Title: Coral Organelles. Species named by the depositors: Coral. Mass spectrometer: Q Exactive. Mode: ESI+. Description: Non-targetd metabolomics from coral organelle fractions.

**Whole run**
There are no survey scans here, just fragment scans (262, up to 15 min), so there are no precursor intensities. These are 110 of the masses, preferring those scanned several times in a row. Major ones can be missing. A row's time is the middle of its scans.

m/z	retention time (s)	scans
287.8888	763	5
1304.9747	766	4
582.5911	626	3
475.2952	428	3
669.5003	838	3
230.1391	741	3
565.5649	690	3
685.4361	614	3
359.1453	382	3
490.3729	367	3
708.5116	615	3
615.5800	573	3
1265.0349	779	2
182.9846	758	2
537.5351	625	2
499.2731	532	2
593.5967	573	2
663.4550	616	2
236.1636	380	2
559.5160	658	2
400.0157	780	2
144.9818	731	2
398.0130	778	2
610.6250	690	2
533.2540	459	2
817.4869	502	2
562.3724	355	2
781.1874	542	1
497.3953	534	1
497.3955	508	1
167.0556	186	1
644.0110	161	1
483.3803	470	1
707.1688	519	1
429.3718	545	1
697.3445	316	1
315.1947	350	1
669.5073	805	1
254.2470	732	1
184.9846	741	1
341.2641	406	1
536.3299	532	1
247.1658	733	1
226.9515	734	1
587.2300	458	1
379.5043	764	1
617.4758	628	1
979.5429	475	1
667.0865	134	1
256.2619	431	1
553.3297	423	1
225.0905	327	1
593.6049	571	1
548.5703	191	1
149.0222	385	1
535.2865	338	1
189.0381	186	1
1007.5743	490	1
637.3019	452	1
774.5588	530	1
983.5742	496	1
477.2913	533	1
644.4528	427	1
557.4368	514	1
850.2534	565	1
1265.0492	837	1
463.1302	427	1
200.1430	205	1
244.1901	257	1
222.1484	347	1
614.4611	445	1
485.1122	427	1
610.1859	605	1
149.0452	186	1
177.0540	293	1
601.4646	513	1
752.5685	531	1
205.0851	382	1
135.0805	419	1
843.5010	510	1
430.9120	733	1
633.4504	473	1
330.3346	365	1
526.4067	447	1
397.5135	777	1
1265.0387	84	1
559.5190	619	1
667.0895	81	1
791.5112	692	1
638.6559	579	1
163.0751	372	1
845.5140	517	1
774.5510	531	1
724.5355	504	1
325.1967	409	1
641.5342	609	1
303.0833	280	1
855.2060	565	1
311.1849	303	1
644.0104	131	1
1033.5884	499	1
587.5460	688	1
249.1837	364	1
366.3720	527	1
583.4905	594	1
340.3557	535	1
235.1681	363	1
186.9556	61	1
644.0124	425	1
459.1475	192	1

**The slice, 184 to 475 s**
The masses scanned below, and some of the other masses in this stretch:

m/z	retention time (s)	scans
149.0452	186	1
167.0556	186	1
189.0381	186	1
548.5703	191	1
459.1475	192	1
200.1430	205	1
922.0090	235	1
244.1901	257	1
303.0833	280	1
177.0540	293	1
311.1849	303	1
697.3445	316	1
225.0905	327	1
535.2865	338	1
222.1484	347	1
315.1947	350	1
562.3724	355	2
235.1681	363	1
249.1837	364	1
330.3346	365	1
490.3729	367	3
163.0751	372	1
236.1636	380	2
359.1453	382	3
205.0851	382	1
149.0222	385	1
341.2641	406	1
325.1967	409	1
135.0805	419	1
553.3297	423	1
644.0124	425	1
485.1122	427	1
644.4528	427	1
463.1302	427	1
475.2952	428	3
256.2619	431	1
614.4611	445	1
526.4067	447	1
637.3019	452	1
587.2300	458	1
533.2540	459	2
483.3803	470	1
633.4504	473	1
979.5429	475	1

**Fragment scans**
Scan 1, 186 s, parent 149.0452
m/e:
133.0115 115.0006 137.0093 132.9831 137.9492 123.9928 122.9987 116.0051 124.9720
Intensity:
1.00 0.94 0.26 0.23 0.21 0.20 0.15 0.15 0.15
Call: Composition C5H9O5+; not identified further. This scan alone may not settle the call. Some main peaks are unassigned, so the spectrum may be mixed.

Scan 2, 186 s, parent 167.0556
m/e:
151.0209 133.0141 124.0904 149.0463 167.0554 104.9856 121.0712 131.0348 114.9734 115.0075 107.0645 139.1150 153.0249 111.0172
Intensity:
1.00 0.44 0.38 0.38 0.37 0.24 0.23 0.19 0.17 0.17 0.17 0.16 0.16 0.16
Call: Composition C5H11O6+; not identified further. This scan alone may not settle the call. Some main peaks are unassigned, so the spectrum may be mixed.

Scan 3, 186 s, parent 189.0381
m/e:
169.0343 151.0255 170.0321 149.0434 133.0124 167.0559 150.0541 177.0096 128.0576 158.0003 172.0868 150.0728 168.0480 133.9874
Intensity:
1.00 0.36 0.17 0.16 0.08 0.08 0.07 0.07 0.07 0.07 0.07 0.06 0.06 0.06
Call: Best ion formula, uncertain: C5H10NaO6+. This ion alone may not settle the call. Some main peaks are unassigned, so the spectrum may be mixed.

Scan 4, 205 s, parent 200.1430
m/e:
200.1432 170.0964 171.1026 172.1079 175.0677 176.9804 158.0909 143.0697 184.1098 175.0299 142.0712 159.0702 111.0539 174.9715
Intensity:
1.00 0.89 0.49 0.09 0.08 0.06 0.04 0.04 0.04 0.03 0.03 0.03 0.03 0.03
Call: Best ion formula, uncertain: C14H18N+. This spectrum alone may not be enough to confirm it. Estimated probability 0.67.
Assigned peaks:
- 200.1432 C14H18N+ (precursor)
- 170.0964 C12H12N+ loss of C2H6

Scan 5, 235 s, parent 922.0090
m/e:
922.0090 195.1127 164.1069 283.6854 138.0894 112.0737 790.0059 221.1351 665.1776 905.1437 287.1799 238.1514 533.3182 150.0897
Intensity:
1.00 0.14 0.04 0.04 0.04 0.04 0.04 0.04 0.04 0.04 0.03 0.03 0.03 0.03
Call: Small ions: 164.1069 C10H14NO+.

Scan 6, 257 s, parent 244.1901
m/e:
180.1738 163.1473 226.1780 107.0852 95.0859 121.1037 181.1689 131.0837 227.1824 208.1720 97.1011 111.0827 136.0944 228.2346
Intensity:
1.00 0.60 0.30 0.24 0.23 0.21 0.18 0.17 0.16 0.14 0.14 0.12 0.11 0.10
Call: Best ion formula, uncertain: C13H26NO3+.

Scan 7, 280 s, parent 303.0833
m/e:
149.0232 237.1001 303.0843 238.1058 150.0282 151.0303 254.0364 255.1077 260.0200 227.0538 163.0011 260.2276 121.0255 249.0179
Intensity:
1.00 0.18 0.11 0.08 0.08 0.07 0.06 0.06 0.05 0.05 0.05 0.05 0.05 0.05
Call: Best ion formula, uncertain: C14H16NaO6+. This scan alone may not settle the call. Estimated probability 0.70.
Assigned peaks:
- 303.0843 C14H16NaO6+ (precursor)
- 163.0011 C6H4NaO4+
- 149.0232 C8H5O3+
- 121.0255 C5H6NaO2+

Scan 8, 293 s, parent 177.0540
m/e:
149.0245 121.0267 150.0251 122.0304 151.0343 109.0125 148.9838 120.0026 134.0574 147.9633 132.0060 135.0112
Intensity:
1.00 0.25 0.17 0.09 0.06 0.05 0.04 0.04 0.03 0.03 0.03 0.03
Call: Best ion formula, uncertain: C10H9O3+. This scan alone may not settle the call.

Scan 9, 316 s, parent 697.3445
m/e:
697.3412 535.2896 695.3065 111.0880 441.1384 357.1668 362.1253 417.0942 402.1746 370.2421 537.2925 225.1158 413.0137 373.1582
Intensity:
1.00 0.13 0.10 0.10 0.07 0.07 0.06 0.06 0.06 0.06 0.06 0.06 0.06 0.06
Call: Best ion formula, uncertain: C33H54NaO14+. This scan alone may not settle the call.

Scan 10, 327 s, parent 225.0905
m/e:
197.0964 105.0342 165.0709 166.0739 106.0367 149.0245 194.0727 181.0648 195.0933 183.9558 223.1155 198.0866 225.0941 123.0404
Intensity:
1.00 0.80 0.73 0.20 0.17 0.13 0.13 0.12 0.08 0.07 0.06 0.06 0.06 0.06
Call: Best ion formula, uncertain: C15H13O2+. This spectrum alone may not be enough to confirm it. Estimated probability 0.65.
Assigned peaks:
- 197.0964 C14H13O+ loss of CO
- 194.0727 C14H10O+•
- 181.0648 C13H9O+ loss of C2H4O
- 165.0709 C13H9+ loss of C2H4O2
- 105.0342 C7H5O+
Structure candidates for C15H14O3 [M+H-H2O]+, most likely first:
- methyl 2-hydroxy-2,2-diphenylacetate, COC(=O)C(O)(c1ccccc1)c1ccccc1, p=7%
- 2-hydroxy-2-methoxy-1,2-diphenylethanone, COC(O)(C(=O)c1ccccc1)c1ccccc1 (in silico), p=3%
- something else, p=90%

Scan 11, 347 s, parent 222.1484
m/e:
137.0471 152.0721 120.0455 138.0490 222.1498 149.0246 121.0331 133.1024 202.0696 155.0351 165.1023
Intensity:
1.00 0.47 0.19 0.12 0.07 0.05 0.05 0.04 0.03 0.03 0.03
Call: Best ion formula, uncertain: C13H20NO2+. This spectrum alone may not be enough to confirm it. Estimated probability 0.64.
Assigned peaks:
- 222.1498 C13H20NO2+ (precursor)
- 137.0471 C7H7NO2+•

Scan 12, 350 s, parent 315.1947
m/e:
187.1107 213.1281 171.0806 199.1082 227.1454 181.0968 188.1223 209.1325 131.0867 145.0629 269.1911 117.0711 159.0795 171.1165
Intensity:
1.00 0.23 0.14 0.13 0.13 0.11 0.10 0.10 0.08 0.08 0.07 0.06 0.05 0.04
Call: Best ion formula, uncertain: C20H27O3+. This scan alone may not settle the call.

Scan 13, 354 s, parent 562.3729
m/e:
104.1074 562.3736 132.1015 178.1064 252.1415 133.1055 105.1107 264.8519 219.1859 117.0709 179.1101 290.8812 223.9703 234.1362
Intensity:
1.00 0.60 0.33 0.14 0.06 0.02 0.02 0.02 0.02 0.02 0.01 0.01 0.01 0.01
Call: [M+H]+ of C32H51NO7; a weak lead is LDGCC 22:6, CCC=CCC=CCC=CCC=CCC=CCC=CCCC(=O)OCC(O)COC(OCC[N+](C)(C)C)C(=O)[O-] or something close to it. This scan alone may not settle the call. Estimated probability 0.62.
Assigned peaks:
- 562.3736 C32H52NO7+ (precursor)
- 132.1015 C6H14NO2+
- 104.1074 C5H14NO+

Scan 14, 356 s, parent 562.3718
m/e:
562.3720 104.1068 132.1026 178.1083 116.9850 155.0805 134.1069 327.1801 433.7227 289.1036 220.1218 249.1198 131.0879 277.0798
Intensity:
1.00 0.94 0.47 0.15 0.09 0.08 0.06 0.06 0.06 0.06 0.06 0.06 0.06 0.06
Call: [M+H]+ of C32H51NO7; probably LDGCC 22:6, CCC=CCC=CCC=CCC=CCC=CCC=CCCC(=O)OCC(O)COC(OCC[N+](C)(C)C)C(=O)[O-] or a near isomer. Estimated probability 0.75.
Assigned peaks:
- 562.3720 C32H52NO7+ (precursor)
- 327.1801 C17H27O6+
- 178.1083 C7H16NO4+
- 132.1026 C6H14NO2+
- 104.1068 C5H14NO+

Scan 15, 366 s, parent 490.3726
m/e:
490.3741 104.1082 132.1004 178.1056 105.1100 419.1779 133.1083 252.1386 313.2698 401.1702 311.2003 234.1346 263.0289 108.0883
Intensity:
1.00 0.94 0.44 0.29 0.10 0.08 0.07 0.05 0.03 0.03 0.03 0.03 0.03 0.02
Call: Best ion formula, uncertain: C26H52NO7+. This scan alone may not settle the call.

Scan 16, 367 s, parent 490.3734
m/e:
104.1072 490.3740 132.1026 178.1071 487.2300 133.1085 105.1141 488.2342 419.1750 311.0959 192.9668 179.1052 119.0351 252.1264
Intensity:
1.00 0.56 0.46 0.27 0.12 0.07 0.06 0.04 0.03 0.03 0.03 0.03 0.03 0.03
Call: [M+H]+ of C26H51NO7; probably LDGCC 16:0, CCCCCCCCCCCCCCCC(=O)OCC(O)COC(OCC[N+](C)(C)C)C(=O)[O-] or a near isomer. This scan alone may not settle the call. Estimated probability 0.76.
Assigned peaks:
- 490.3740 C26H52NO7+ (precursor)
- 178.1071 C7H16NO4+
- 132.1026 C6H14NO2+
- 104.1072 C5H14NO+

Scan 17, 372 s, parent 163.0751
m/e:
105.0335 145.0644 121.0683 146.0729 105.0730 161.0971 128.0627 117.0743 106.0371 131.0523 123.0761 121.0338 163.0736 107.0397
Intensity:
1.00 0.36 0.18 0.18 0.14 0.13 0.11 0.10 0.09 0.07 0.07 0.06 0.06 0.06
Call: Composition C10H11O2+; not identified further. This scan alone may not settle the call. Estimated probability 0.95.
Assigned peaks:
- 163.0736 C10H11O2+ (precursor)
- 146.0729 C10H10O+•
- 145.0644 C10H9O+ loss of H2O
- 128.0627 C10H8+•
- 105.0335 C7H5O+ loss of C3H6O
Structure candidates for C10H10O2 [M+H]+, most likely first:
- Allyl benzoate, C=CCOC(=O)c1ccccc1, p=43%
- Benzoylacetone, CC(=O)CC(=O)c1ccccc1, p=16%
- something else, p=41%

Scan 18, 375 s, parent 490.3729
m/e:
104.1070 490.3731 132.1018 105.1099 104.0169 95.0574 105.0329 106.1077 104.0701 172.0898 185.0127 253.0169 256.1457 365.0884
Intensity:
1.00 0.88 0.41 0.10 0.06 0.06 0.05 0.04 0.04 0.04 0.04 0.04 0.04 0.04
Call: [M+H]+ of C26H51NO7; probably LDGCC 16:0, CCCCCCCCCCCCCCCC(=O)OCC(O)COC(OCC[N+](C)(C)C)C(=O)[O-] or a near isomer. This scan alone may not settle the call. Estimated probability 0.72.
Assigned peaks:
- 490.3731 C26H52NO7+ (precursor)
- 132.1018 C6H14NO2+
- 105.0329 C7H5O+
- 104.1070 C5H14NO+

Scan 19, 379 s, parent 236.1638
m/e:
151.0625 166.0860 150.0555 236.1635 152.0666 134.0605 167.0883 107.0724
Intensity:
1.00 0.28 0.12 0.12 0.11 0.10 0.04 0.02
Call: C14H22NO2+; most likely C14H21NO2 as [M+H]+. No structure assigned. Estimated probability 0.90. Likely class: Benzene and substituted derivatives.
Assigned peaks:
- 236.1635 C14H22NO2+ (precursor)
- 166.0860 C9H12NO2+ loss of C5H10
- 151.0625 C8H9NO2+•
- 150.0555 C8H8NO2+ loss of C6H14
- 134.0605 C8H8NO+
Structure candidates for C14H21NO2 [M+H]+, most likely first:
- Padimate A, CCCCCOC(=O)c1ccc(N(C)C)cc1, p=28%
- something else, p=72%

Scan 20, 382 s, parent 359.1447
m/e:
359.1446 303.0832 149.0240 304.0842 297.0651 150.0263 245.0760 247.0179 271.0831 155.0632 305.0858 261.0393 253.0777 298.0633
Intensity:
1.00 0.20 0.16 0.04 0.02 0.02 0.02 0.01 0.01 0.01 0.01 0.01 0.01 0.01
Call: Candidate ion formulas, none certain: C15H23N2O8+ 0.16. Losses from the precursor: C4H8 to 303.0832.

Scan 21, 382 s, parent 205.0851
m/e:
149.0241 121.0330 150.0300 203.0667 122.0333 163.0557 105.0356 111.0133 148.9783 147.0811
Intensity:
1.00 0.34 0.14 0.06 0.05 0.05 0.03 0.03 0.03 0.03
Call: [M+H-H2O]+ of C12H14O4, probably Monobutyl phthalate, CCCCOC(=O)c1ccccc1C(=O)O. Estimated probability 0.73. Likely class: Benzene and substituted derivatives.
Assigned peaks:
- 149.0241 C8H5O3+ from *C(=O)c1ccccc1C(=O)O
Structure candidates for C12H14O4 [M+H-H2O]+, most likely first:
- Monobutyl phthalate, CCCCOC(=O)c1ccccc1C(=O)O, p=73%
- something else, p=27%

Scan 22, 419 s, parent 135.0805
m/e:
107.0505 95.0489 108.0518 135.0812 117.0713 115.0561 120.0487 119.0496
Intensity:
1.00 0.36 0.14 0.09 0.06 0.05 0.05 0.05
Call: Composition C9H11O+; not identified further. This scan alone may not settle the call.

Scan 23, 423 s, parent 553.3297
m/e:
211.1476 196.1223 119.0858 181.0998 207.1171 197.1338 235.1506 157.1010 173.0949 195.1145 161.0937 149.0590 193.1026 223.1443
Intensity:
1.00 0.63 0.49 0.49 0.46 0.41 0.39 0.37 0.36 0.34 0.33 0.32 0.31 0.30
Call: Small ions: 157.1010 C12H13+, 119.0858 C9H11+.

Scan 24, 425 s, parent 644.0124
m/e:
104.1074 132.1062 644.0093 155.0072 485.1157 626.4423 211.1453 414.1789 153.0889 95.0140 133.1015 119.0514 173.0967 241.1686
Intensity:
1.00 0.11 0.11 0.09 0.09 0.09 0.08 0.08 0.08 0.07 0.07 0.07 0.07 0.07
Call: Small ions: 133.1015 C10H13+, 104.1074 C5H14NO+.

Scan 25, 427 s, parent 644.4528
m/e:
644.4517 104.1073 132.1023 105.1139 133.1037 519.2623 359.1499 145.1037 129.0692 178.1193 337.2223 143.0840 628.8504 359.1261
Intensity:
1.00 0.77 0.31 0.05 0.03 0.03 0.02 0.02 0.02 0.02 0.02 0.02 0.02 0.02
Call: [M+H]+ of C38H61NO7; probably CCC=CCC=CCC=CCC=CCC=CCC=CCC=CCCCCCC(=O)OCC(O)COC(OCC[N+](C)(C)C)C(=O)[O-] or a near isomer. Estimated probability 0.73.
Assigned peaks:
- 644.4517 C38H62NO7+ (precursor)
- 132.1023 C6H14NO2+
- 104.1073 C5H14NO+

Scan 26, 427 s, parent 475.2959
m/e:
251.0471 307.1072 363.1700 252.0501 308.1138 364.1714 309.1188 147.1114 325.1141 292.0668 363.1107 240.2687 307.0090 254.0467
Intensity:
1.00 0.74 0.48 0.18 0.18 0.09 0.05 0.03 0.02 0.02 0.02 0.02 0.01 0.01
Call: Best ion formula, uncertain: C28H44O4P+. This scan alone may not settle the call.

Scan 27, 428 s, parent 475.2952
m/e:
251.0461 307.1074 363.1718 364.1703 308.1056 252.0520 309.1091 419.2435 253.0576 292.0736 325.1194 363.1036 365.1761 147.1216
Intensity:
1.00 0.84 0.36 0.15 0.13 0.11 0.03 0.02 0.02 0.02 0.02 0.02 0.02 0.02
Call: C28H44O4P+; most likely C28H43O4P as [M+H]+. No structure assigned. This scan alone may not settle the call. Estimated probability 0.77.
Assigned peaks:
- 363.1718 C20H28O4P+
- 251.0461 C12H12O4P+
Structure candidates for C28H43O4P [M+H]+, most likely first:
- bis(2,4-ditert-butylphenyl) hydrogen phosphate, CC(C)(C)c1ccc(OP(=O)(O)Oc2ccc(C(C)(C)C)cc2C(C)(C)C)c(C(C)(C)C)c1, p=42%
- something else, p=58%

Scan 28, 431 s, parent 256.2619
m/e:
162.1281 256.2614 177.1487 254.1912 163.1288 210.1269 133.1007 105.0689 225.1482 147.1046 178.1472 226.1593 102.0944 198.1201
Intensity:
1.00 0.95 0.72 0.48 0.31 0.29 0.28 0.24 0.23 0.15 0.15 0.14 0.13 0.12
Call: Not annotated.

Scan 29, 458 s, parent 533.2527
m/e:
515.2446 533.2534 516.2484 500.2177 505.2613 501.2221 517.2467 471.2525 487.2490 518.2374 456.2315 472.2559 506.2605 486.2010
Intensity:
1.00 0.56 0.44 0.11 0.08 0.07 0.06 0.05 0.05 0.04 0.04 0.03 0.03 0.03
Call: Best ion formula, uncertain: C33H33N4O3+. Estimated probability 0.60.
Assigned peaks:
- 533.2534 C33H33N4O3+ (precursor)
- 515.2446 C33H31N4O2+ loss of H2O
- 505.2613 C32H33N4O2+ loss of CO
- 487.2490 C32H31N4O+ loss of CH2O2

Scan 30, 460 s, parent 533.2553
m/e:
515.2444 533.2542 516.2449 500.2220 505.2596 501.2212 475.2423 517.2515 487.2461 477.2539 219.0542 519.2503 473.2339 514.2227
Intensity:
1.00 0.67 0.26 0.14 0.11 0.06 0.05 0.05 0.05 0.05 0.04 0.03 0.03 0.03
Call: Best ion formula, uncertain: C33H33N4O3+. Estimated probability 0.60.
Assigned peaks:
- 533.2542 C33H33N4O3+ (precursor)
- 515.2444 C33H31N4O2+ loss of H2O
- 505.2596 C32H33N4O2+ loss of CO
- 500.2220 C32H28N4O2+•
- 477.2539 C32H33N2O2+ loss of CN2O

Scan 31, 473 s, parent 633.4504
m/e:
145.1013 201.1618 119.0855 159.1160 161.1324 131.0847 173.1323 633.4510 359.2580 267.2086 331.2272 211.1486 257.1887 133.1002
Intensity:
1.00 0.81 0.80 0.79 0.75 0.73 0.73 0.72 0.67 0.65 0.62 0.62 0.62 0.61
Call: Small ions: 173.1323 C13H17+, 161.1324 C12H17+, 145.1013 C11H13+, 119.0855 C9H11+.

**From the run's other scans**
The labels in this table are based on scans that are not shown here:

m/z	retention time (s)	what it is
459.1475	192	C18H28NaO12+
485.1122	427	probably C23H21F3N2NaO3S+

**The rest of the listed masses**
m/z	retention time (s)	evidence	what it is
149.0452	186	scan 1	probably C5H9O5+ (the spectrum may be mixed)
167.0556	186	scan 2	probably C5H11O6+ (the spectrum may be mixed)
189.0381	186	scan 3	tentatively C5H10NaO6+ (the spectrum may be mixed)
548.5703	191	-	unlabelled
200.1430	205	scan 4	tentatively C14H18N+
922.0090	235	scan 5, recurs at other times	unlabelled (perhaps background, or a peak's tail)
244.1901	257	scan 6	tentatively C13H26NO3+
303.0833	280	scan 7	tentatively C14H16NaO6+
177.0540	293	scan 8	tentatively C10H9O3+
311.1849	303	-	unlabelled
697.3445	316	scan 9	tentatively C33H54NaO14+
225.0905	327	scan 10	tentatively C15H13O2+
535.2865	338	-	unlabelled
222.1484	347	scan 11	tentatively C13H20NO2+
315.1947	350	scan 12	tentatively C20H27O3+
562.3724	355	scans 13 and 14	likely LDGCC 22:6 or an isomer, C32H51NO7 [M+H]+
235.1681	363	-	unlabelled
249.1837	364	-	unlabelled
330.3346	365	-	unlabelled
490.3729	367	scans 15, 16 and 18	likely LDGCC 16:0 or an isomer, C26H51NO7 [M+H]+
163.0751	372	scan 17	probably C10H11O2+
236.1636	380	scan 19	probably C14H21NO2 [M+H]+
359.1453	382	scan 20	unlabelled
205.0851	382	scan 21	likely Monobutyl phthalate, C12H14O4 [M+H-H2O]+, usually a lab contaminant
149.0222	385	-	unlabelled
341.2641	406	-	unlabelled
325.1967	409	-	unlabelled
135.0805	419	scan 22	probably C9H11O+
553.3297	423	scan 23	unlabelled
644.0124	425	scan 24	unlabelled
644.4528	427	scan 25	likely CCC=CCC=CCC=CCC=CCC=CCC=CCC=CCCCCCC(=O)OCC(O)COC(OCC[N+](C)(C)C)C(=O)[O-] or an isomer, C38H61NO7 [M+H]+
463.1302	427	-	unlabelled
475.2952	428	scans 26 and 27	probably C28H43O4P [M+H]+
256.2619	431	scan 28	unlabelled
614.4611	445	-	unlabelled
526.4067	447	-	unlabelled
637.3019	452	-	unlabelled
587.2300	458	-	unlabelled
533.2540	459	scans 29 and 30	tentatively C33H33N4O3+
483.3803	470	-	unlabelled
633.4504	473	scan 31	unlabelled
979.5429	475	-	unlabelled